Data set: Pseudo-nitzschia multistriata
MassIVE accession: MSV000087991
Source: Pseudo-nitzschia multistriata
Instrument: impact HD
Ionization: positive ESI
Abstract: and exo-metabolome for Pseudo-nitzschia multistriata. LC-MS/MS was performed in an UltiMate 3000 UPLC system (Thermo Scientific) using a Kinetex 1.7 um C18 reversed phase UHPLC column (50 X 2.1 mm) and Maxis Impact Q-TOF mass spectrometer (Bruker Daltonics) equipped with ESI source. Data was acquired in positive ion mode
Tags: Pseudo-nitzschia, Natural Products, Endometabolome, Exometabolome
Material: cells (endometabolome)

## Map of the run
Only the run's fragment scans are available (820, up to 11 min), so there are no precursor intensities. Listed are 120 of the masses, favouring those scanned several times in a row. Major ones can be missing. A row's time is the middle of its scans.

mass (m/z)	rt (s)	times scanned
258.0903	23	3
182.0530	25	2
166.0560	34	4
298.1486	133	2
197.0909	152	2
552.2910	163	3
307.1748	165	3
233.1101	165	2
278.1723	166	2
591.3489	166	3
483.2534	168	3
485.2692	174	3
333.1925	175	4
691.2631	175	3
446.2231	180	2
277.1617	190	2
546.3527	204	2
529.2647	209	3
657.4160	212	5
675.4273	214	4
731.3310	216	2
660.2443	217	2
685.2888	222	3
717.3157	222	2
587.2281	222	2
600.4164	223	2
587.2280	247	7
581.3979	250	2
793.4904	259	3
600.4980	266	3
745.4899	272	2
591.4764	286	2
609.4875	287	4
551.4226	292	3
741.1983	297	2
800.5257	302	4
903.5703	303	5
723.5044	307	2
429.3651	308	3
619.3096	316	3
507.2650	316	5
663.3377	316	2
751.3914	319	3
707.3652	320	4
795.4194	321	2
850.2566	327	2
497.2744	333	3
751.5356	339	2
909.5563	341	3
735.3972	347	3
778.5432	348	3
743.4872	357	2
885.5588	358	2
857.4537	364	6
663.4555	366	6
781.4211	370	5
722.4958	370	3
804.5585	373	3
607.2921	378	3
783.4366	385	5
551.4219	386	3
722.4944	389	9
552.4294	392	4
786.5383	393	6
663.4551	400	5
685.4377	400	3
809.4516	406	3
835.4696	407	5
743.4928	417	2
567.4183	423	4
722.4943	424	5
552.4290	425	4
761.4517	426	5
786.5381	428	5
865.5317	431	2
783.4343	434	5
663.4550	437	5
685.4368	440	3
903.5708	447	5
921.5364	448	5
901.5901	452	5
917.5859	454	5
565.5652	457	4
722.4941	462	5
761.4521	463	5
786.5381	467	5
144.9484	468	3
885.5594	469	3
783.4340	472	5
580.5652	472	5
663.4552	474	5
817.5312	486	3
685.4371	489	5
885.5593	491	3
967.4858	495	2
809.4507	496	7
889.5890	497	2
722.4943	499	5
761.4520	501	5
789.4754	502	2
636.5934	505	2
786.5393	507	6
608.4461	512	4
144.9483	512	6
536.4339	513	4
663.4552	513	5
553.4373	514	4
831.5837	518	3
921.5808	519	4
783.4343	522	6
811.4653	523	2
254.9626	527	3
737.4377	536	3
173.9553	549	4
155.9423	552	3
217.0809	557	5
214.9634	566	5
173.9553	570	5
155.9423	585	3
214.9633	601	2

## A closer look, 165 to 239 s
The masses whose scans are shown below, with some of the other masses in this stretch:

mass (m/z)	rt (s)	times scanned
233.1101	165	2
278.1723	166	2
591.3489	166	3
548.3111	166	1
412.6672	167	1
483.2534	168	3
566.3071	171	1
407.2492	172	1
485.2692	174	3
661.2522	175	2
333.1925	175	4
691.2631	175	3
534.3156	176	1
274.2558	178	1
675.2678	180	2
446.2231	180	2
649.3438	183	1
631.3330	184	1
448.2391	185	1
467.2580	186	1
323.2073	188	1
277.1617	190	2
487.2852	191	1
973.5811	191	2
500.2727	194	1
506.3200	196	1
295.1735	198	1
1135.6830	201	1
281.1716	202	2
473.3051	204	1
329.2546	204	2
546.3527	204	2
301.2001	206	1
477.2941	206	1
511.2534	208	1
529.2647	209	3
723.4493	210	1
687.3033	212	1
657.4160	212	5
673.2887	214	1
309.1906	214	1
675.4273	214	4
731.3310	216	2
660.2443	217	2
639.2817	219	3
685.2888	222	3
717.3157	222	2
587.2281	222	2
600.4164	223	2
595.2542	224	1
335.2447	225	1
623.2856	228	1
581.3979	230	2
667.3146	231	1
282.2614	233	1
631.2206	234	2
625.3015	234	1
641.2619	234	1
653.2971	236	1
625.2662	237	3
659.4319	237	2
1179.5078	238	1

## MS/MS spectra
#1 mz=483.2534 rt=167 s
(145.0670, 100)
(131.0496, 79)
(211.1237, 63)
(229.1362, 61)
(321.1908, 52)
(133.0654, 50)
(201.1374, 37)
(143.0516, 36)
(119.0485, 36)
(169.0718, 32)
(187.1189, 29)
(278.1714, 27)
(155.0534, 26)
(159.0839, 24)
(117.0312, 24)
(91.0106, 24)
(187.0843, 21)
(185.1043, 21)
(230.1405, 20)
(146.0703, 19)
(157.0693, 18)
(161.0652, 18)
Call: By mass alone: 169.0718 C6H9N4O2+.

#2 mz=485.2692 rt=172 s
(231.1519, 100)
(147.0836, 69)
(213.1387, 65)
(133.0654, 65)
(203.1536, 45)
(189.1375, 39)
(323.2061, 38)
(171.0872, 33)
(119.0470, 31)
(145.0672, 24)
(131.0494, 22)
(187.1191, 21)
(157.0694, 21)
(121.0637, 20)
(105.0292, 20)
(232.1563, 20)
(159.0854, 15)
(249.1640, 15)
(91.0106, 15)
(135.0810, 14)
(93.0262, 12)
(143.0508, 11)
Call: By mass alone: 171.0872 C6H11N4O2+, 135.0810 C9H11O+.

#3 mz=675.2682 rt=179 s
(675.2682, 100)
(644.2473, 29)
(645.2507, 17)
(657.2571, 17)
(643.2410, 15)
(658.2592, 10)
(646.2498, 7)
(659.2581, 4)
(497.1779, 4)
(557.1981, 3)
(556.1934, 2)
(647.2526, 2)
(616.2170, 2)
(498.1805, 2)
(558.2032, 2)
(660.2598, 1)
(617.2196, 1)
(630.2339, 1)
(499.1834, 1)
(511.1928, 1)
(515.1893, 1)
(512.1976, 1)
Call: Losses from the precursor: H2O to 657.2571, CH4O to 643.2410.

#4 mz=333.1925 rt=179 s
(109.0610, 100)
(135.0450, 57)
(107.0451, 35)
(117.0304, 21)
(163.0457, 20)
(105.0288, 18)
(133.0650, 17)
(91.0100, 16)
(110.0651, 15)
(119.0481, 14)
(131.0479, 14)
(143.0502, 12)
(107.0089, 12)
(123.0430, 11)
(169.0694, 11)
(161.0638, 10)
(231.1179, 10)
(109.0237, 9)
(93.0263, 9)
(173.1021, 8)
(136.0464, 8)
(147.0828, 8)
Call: No annotation.

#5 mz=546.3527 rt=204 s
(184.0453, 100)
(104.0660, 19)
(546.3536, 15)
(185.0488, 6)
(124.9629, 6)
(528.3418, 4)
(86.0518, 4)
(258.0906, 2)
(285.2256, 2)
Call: Candidate ion formulas, none certain: C26H54NNaO7P+ 0.71. The first would be C26H54NO7P as [M+Na]+.

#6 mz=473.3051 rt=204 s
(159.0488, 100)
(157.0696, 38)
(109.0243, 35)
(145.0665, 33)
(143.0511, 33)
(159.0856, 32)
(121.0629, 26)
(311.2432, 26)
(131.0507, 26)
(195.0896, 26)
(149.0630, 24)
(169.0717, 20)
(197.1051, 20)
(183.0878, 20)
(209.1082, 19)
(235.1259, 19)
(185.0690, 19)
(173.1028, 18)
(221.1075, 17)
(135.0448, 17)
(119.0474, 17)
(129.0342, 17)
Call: By mass alone: 173.1028 C6H13N4O2+, 169.0717 C6H9N4O2+.

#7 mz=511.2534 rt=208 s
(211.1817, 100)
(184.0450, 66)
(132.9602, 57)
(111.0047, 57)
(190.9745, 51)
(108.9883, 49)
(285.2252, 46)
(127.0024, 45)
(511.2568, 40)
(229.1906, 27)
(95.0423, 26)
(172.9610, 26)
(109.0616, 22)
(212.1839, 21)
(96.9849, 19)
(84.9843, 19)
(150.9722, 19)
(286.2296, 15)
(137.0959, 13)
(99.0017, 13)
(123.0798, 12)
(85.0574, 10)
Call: By mass alone: 137.0959 C9H13O+, 127.0024 C5H3O4+.

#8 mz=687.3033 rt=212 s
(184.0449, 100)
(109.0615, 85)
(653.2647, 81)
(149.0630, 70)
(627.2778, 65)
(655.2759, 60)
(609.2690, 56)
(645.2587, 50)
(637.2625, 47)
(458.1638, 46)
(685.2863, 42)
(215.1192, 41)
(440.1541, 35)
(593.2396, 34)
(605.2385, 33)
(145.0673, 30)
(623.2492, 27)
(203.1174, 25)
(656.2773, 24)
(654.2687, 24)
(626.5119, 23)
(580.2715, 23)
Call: Ion formula probably C37H43N4O9+. This scan alone may not settle the call.

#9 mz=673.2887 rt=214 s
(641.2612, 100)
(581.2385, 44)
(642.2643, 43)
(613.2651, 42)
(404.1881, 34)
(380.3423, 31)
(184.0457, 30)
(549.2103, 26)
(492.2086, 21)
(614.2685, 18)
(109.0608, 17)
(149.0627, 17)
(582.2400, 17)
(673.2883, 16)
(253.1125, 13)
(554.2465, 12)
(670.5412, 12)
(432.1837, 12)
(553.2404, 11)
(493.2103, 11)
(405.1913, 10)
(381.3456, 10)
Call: Likely formula C36H40N4O9 ([M+H]+, ion C36H41N4O9+).
Fragment ions: 673.2883 C36H41N4O9+ (precursor) | 641.2612 C35H37N4O8+ (CH4O lost) | 613.2651 C34H37N4O7+ (C2H4O2 lost) | 581.2385 C33H33N4O6+ (C3H8O3 lost) | 553.2404 C29H35N3O8+• | 492.2086 C34H26N3O+ | 404.1881 C28H24N2O+• | 184.0457 C4H10NO7+ | 109.0608 C2H9N2O3+

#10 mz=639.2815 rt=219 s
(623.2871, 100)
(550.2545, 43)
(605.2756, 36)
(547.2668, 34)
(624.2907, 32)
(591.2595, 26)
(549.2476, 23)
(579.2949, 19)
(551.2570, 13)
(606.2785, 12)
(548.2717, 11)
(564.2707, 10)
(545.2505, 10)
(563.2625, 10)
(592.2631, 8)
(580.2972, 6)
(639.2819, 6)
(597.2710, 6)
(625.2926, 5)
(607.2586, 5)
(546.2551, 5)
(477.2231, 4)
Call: Ion formula probably C36H39N4O7+. This scan alone may not settle the call.

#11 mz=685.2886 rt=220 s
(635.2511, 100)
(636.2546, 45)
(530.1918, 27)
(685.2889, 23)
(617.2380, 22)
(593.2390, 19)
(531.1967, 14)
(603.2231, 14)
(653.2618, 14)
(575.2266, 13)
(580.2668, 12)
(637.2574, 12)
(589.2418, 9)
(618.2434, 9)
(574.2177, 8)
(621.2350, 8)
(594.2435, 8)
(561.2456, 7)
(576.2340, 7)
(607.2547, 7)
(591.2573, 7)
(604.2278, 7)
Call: Likely formula C37H40N4O9 ([M+H]+, ion C37H41N4O9+). Likely class: Tetrapyrroles and derivatives.
Fragment ions: 685.2889 C37H41N4O9+ (precursor) | 653.2618 C36H37N4O8+ (CH4O lost) | 635.2511 C36H35N4O7+ | 621.2350 C35H33N4O7+ | 617.2380 C36H33N4O6+ | 607.2547 C35H35N4O6+ (C2H6O3 lost) | 603.2231 C35H31N4O6+ | 593.2390 C34H33N4O6+ (C3H8O3 lost) | 576.2340 C31H34N3O8+ | 575.2266 C33H35O9+ | 574.2177 C31H32N3O8+ | 530.1918 C29H28N3O7+

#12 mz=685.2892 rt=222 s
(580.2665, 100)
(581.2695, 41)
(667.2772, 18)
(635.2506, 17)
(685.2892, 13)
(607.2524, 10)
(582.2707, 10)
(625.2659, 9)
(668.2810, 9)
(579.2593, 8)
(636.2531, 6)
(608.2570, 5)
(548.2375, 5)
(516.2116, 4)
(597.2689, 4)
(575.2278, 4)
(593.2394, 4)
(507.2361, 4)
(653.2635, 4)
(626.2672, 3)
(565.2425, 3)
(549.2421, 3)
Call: Likely formula C37H40N4O9 ([M+H]+, ion C37H41N4O9+).

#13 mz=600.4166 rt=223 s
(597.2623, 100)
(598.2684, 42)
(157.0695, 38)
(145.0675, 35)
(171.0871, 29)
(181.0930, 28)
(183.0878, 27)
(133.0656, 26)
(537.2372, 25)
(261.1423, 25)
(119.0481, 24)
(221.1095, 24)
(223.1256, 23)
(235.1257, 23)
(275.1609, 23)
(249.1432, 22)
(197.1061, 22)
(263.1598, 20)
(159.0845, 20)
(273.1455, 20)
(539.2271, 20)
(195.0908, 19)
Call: By mass alone: 171.0871 C6H11N4O2+.

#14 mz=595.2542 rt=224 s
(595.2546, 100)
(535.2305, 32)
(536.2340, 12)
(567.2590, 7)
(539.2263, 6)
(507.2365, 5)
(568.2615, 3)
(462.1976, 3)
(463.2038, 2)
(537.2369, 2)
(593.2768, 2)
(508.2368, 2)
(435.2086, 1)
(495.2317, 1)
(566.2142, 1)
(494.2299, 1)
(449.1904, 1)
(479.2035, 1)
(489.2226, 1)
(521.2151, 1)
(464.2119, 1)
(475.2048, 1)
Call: Losses from the precursor: CO to 567.2590, C2H4O2 to 535.2305.

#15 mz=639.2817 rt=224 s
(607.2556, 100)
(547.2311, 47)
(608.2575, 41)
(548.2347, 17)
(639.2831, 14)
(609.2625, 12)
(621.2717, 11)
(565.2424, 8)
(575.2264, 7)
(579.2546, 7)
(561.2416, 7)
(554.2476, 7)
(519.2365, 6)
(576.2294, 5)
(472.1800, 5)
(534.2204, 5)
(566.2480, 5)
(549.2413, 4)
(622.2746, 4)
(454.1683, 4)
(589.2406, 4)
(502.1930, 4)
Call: Likely formula C36H38N4O7 ([M+H]+, ion C36H39N4O7+). Likely class: Tetrapyrroles and derivatives.
Chance of each structure for C36H38N4O7 [M+H]+: 19% C=CC1=C(C)C(C=C2N=C(C3=c4[nH]c(=Cc5[nH]c(C=O)c(C)c5CC)c(C)c4C(=O)C3C(=O)OC)C(CCC(=O)OC)C2C)=NC1=O | 7% C=Cc1c2[nH]c(c1CO)C=C1NC(=C3c4[nH]c(c(C)c4C(=O)C3C(=O)OC)C=c3[nH]c(c(C=O)c3CC)=C2)C(CCC(=O)OC)C1C | 5% C=Cc1c2[nH]c(c1C)C=C1NC(=C3c4[nH]c(c(CO)c4C(=O)C3C(=O)OC)C=c3[nH]c(c(C=O)c3CC)=C2)C(CCC(=O)OC)C1C | 69% not listed
Fragment ions: 639.2831 C36H39N4O7+ (precursor) | 621.2717 C36H37N4O6+ (H2O lost) | 607.2556 C35H35N4O6+ (CH4O lost) | 547.2311 C30H33N3O7+•

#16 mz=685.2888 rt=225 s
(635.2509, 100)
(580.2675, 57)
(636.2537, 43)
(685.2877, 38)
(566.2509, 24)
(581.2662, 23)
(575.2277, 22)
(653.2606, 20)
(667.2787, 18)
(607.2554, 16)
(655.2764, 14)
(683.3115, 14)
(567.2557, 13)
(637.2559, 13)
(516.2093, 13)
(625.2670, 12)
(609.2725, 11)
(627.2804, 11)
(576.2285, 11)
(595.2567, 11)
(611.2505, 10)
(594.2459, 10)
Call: Likely formula C37H40N4O9 ([M+H]+, ion C37H41N4O9+).
Fragment ions: 685.2877 C37H41N4O9+ (precursor) | 655.2764 C36H39N4O8+ (CH2O lost) | 653.2606 C36H37N4O8+ (CH4O lost) | 635.2509 C36H35N4O7+ | 627.2804 C35H39N4O7+ (C2H2O2 lost) | 611.2505 C34H35N4O7+ (C3H6O2 lost) | 607.2554 C35H35N4O6+ (C2H6O3 lost) | 594.2459 C31H36N3O9+ (C6H5N lost) | 581.2662 C35H37N2O6+ | 567.2557 C30H37N3O8+• | 566.2509 C30H36N3O8+ | 516.2093 C26H32N2O9+•

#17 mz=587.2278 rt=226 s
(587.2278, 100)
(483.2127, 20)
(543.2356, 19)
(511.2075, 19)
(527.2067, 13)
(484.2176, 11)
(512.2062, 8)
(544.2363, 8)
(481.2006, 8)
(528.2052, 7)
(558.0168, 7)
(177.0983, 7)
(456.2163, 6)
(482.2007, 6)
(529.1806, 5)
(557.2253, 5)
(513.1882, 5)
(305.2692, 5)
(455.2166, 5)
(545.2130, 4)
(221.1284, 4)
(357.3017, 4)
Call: Losses from the precursor: CO2 to 543.2356, C2H4O2 to 527.2067.

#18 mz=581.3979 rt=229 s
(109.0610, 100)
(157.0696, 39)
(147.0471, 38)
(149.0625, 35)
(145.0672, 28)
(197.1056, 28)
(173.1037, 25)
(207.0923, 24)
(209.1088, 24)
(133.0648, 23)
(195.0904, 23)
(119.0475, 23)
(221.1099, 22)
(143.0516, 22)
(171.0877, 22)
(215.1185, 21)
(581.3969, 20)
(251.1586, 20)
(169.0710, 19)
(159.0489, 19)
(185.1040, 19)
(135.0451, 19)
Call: By mass alone: 173.1037 C6H13N4O2+, 171.0877 C6H11N4O2+.

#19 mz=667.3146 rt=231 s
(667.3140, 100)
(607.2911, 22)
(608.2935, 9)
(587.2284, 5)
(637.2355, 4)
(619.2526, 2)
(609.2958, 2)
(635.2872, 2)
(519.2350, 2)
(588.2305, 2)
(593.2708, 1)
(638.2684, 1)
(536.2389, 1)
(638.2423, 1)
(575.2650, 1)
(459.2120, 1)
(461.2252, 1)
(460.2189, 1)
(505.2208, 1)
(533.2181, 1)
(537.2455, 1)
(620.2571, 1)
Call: Ion formula probably C38H43N4O7+.
Fragment ions: 667.3140 C38H43N4O7+ (precursor) | 635.2872 C37H39N4O6+ (CH4O lost) | 607.2911 C36H39N4O5+ (C2H4O2 lost) | 587.2284 C35H31N4O5+ | 575.2650 C35H35N4O4+ (C3H8O3 lost) | 536.2389 C29H34N3O7+ | 533.2181 C32H29N4O4+ | 461.2252 C36H29+

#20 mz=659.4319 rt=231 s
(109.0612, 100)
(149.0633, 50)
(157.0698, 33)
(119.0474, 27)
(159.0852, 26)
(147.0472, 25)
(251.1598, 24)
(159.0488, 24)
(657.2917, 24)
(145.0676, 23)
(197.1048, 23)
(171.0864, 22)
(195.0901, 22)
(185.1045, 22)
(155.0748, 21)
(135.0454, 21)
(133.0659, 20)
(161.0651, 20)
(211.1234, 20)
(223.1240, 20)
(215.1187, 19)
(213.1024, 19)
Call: Unknown.

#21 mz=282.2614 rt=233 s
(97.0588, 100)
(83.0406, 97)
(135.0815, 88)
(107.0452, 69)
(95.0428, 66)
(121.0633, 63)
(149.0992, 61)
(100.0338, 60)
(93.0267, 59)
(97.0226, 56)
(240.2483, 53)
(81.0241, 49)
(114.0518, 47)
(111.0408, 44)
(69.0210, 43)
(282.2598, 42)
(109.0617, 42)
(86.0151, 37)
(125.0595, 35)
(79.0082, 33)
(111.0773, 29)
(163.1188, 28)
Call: Not annotated.

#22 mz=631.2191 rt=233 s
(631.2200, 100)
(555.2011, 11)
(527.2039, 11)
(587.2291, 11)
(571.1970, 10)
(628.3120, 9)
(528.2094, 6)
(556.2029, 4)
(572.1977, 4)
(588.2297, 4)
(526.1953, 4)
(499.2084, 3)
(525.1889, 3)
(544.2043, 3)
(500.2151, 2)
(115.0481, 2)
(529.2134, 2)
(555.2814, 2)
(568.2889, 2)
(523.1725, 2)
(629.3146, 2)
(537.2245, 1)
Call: Likely formula C36H30N4O7 ([M+H]+, ion C36H31N4O7+).

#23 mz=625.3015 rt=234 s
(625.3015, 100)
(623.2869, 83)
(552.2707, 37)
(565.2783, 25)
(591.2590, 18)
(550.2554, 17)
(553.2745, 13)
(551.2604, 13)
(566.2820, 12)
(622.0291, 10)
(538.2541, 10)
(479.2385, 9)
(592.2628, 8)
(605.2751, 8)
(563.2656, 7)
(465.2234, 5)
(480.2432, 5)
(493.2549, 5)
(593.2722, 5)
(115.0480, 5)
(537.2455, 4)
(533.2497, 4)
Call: Ion formula probably C36H41N4O6+. This scan alone may not settle the call.

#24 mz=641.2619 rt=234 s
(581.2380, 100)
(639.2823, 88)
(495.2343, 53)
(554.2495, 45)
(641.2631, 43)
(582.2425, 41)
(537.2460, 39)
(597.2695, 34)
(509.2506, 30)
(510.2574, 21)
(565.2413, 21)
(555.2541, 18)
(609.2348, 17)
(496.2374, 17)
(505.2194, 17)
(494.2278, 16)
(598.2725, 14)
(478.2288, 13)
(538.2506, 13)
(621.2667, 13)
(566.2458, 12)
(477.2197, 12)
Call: Ion formula probably C35H37N4O8+.

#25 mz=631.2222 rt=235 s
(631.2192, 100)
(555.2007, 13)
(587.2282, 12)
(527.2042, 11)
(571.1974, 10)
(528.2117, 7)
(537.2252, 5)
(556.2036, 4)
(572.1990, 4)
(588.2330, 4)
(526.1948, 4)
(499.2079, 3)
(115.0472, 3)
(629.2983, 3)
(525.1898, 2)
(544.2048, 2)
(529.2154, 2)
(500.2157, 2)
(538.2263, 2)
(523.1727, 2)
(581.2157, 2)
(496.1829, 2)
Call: Likely formula C36H30N4O7 ([M+H]+, ion C36H31N4O7+).

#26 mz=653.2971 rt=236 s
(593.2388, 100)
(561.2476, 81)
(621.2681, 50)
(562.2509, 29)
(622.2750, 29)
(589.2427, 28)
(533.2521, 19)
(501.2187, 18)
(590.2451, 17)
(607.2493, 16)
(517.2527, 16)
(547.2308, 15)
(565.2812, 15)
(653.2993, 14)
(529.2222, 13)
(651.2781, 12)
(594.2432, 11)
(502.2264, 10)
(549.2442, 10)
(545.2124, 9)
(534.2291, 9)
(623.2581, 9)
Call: Likely formula C37H40N4O7 ([M+H]+, ion C37H41N4O7+). Likely class: Tetrapyrroles and derivatives. This scan alone may not settle the call.
Chance of each structure for C37H40N4O7 [M+H]+: 7% C=Cc1c(C)c2cc3nc(c4c5nc(cc6[nH]c(cc1[nH]2)c(C)c6CC)C(C)=C5C(=O)OC4(OC)C(=O)OC)C(CCC(=O)OC)C3C | 3% C=Cc1c(C)c2cc3nc(c(C(=O)C(=O)OC)c4nc(cc5[nH]c(cc1[nH]2)c(C)c5CC)C(C)=C4C(=O)OC)C(CCC(=O)OC)C3C (in silico) | 90% not listed
Fragment ions: 653.2993 C37H41N4O7+ (precursor) | 593.2388 C34H33N4O6+ (C3H8O lost) | 589.2427 C35H33N4O5+ | 565.2812 C34H37N4O4+ (C3H4O3 lost) | 561.2476 C31H35N3O7+• | 547.2308 C30H33N3O7+• | 534.2291 C34H32NO5+ | 529.2222 C32H33O7+ | 502.2264 C36H28N3+ | 501.2187 C33H29N2O3+

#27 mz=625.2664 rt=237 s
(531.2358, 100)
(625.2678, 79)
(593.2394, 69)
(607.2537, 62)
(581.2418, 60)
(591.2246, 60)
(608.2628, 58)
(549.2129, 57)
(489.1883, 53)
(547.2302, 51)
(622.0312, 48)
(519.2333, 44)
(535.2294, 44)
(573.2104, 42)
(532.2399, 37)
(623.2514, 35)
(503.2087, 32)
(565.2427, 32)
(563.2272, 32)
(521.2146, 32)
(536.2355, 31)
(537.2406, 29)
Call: Likely formula C35H36N4O7 ([M+H]+, ion C35H37N4O7+). Likely class: Tetrapyrroles and derivatives.
Fragment ions: 625.2678 C35H37N4O7+ (precursor) | 608.2628 C35H36N4O6+• | 607.2537 C35H35N4O6+ (H2O lost) | 593.2394 C34H33N4O6+ (CH4O lost) | 591.2246 C34H31N4O6+ | 565.2427 C33H33N4O5+ (C2H4O2 lost) | 563.2272 C33H31N4O5+ (C2H6O2 lost) | 549.2129 C32H29N4O5+ (C3H8O2 lost) | 547.2302 C30H33N3O7+• | 535.2294 C29H33N3O7+• | 531.2358 C30H33N3O6+• | 521.2146 C28H31N3O7+• | 503.2087 C31H27N4O3+ | 489.1883 C27H27N3O6+•

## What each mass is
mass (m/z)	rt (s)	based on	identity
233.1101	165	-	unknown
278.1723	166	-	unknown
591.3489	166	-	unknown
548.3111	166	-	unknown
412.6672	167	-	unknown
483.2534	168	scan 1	unknown
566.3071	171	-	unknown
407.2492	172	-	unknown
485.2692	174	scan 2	unknown
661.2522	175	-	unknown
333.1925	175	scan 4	unknown
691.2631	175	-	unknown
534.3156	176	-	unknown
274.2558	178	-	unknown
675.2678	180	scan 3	unknown
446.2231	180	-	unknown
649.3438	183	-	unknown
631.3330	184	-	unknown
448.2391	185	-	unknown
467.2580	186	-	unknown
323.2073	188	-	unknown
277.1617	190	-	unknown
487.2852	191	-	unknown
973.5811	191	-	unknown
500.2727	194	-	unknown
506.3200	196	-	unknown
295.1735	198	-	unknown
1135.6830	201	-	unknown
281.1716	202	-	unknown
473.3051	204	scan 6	unknown
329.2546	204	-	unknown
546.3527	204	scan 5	unknown
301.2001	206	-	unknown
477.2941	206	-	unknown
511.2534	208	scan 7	unknown
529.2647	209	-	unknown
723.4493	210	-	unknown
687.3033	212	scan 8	tentatively C37H43N4O9+
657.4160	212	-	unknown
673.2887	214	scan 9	probably C36H40N4O9 [M+H]+
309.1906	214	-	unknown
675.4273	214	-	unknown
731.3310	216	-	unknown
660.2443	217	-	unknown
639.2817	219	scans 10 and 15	probably C36H38N4O7 [M+H]+
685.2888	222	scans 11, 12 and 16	probably C37H40N4O9 [M+H]+
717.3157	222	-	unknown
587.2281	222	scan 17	unknown
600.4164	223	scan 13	unknown
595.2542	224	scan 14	unknown
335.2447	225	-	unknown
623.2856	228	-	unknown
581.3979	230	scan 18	unknown
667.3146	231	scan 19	tentatively C38H43N4O7+
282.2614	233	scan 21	unknown
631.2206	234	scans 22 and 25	probably C36H30N4O7 [M+H]+
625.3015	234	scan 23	tentatively C36H41N4O6+
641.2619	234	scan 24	tentatively C35H37N4O8+
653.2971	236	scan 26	probably C37H40N4O7 [M+H]+
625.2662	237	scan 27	probably C35H36N4O7 [M+H]+
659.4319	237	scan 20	unknown
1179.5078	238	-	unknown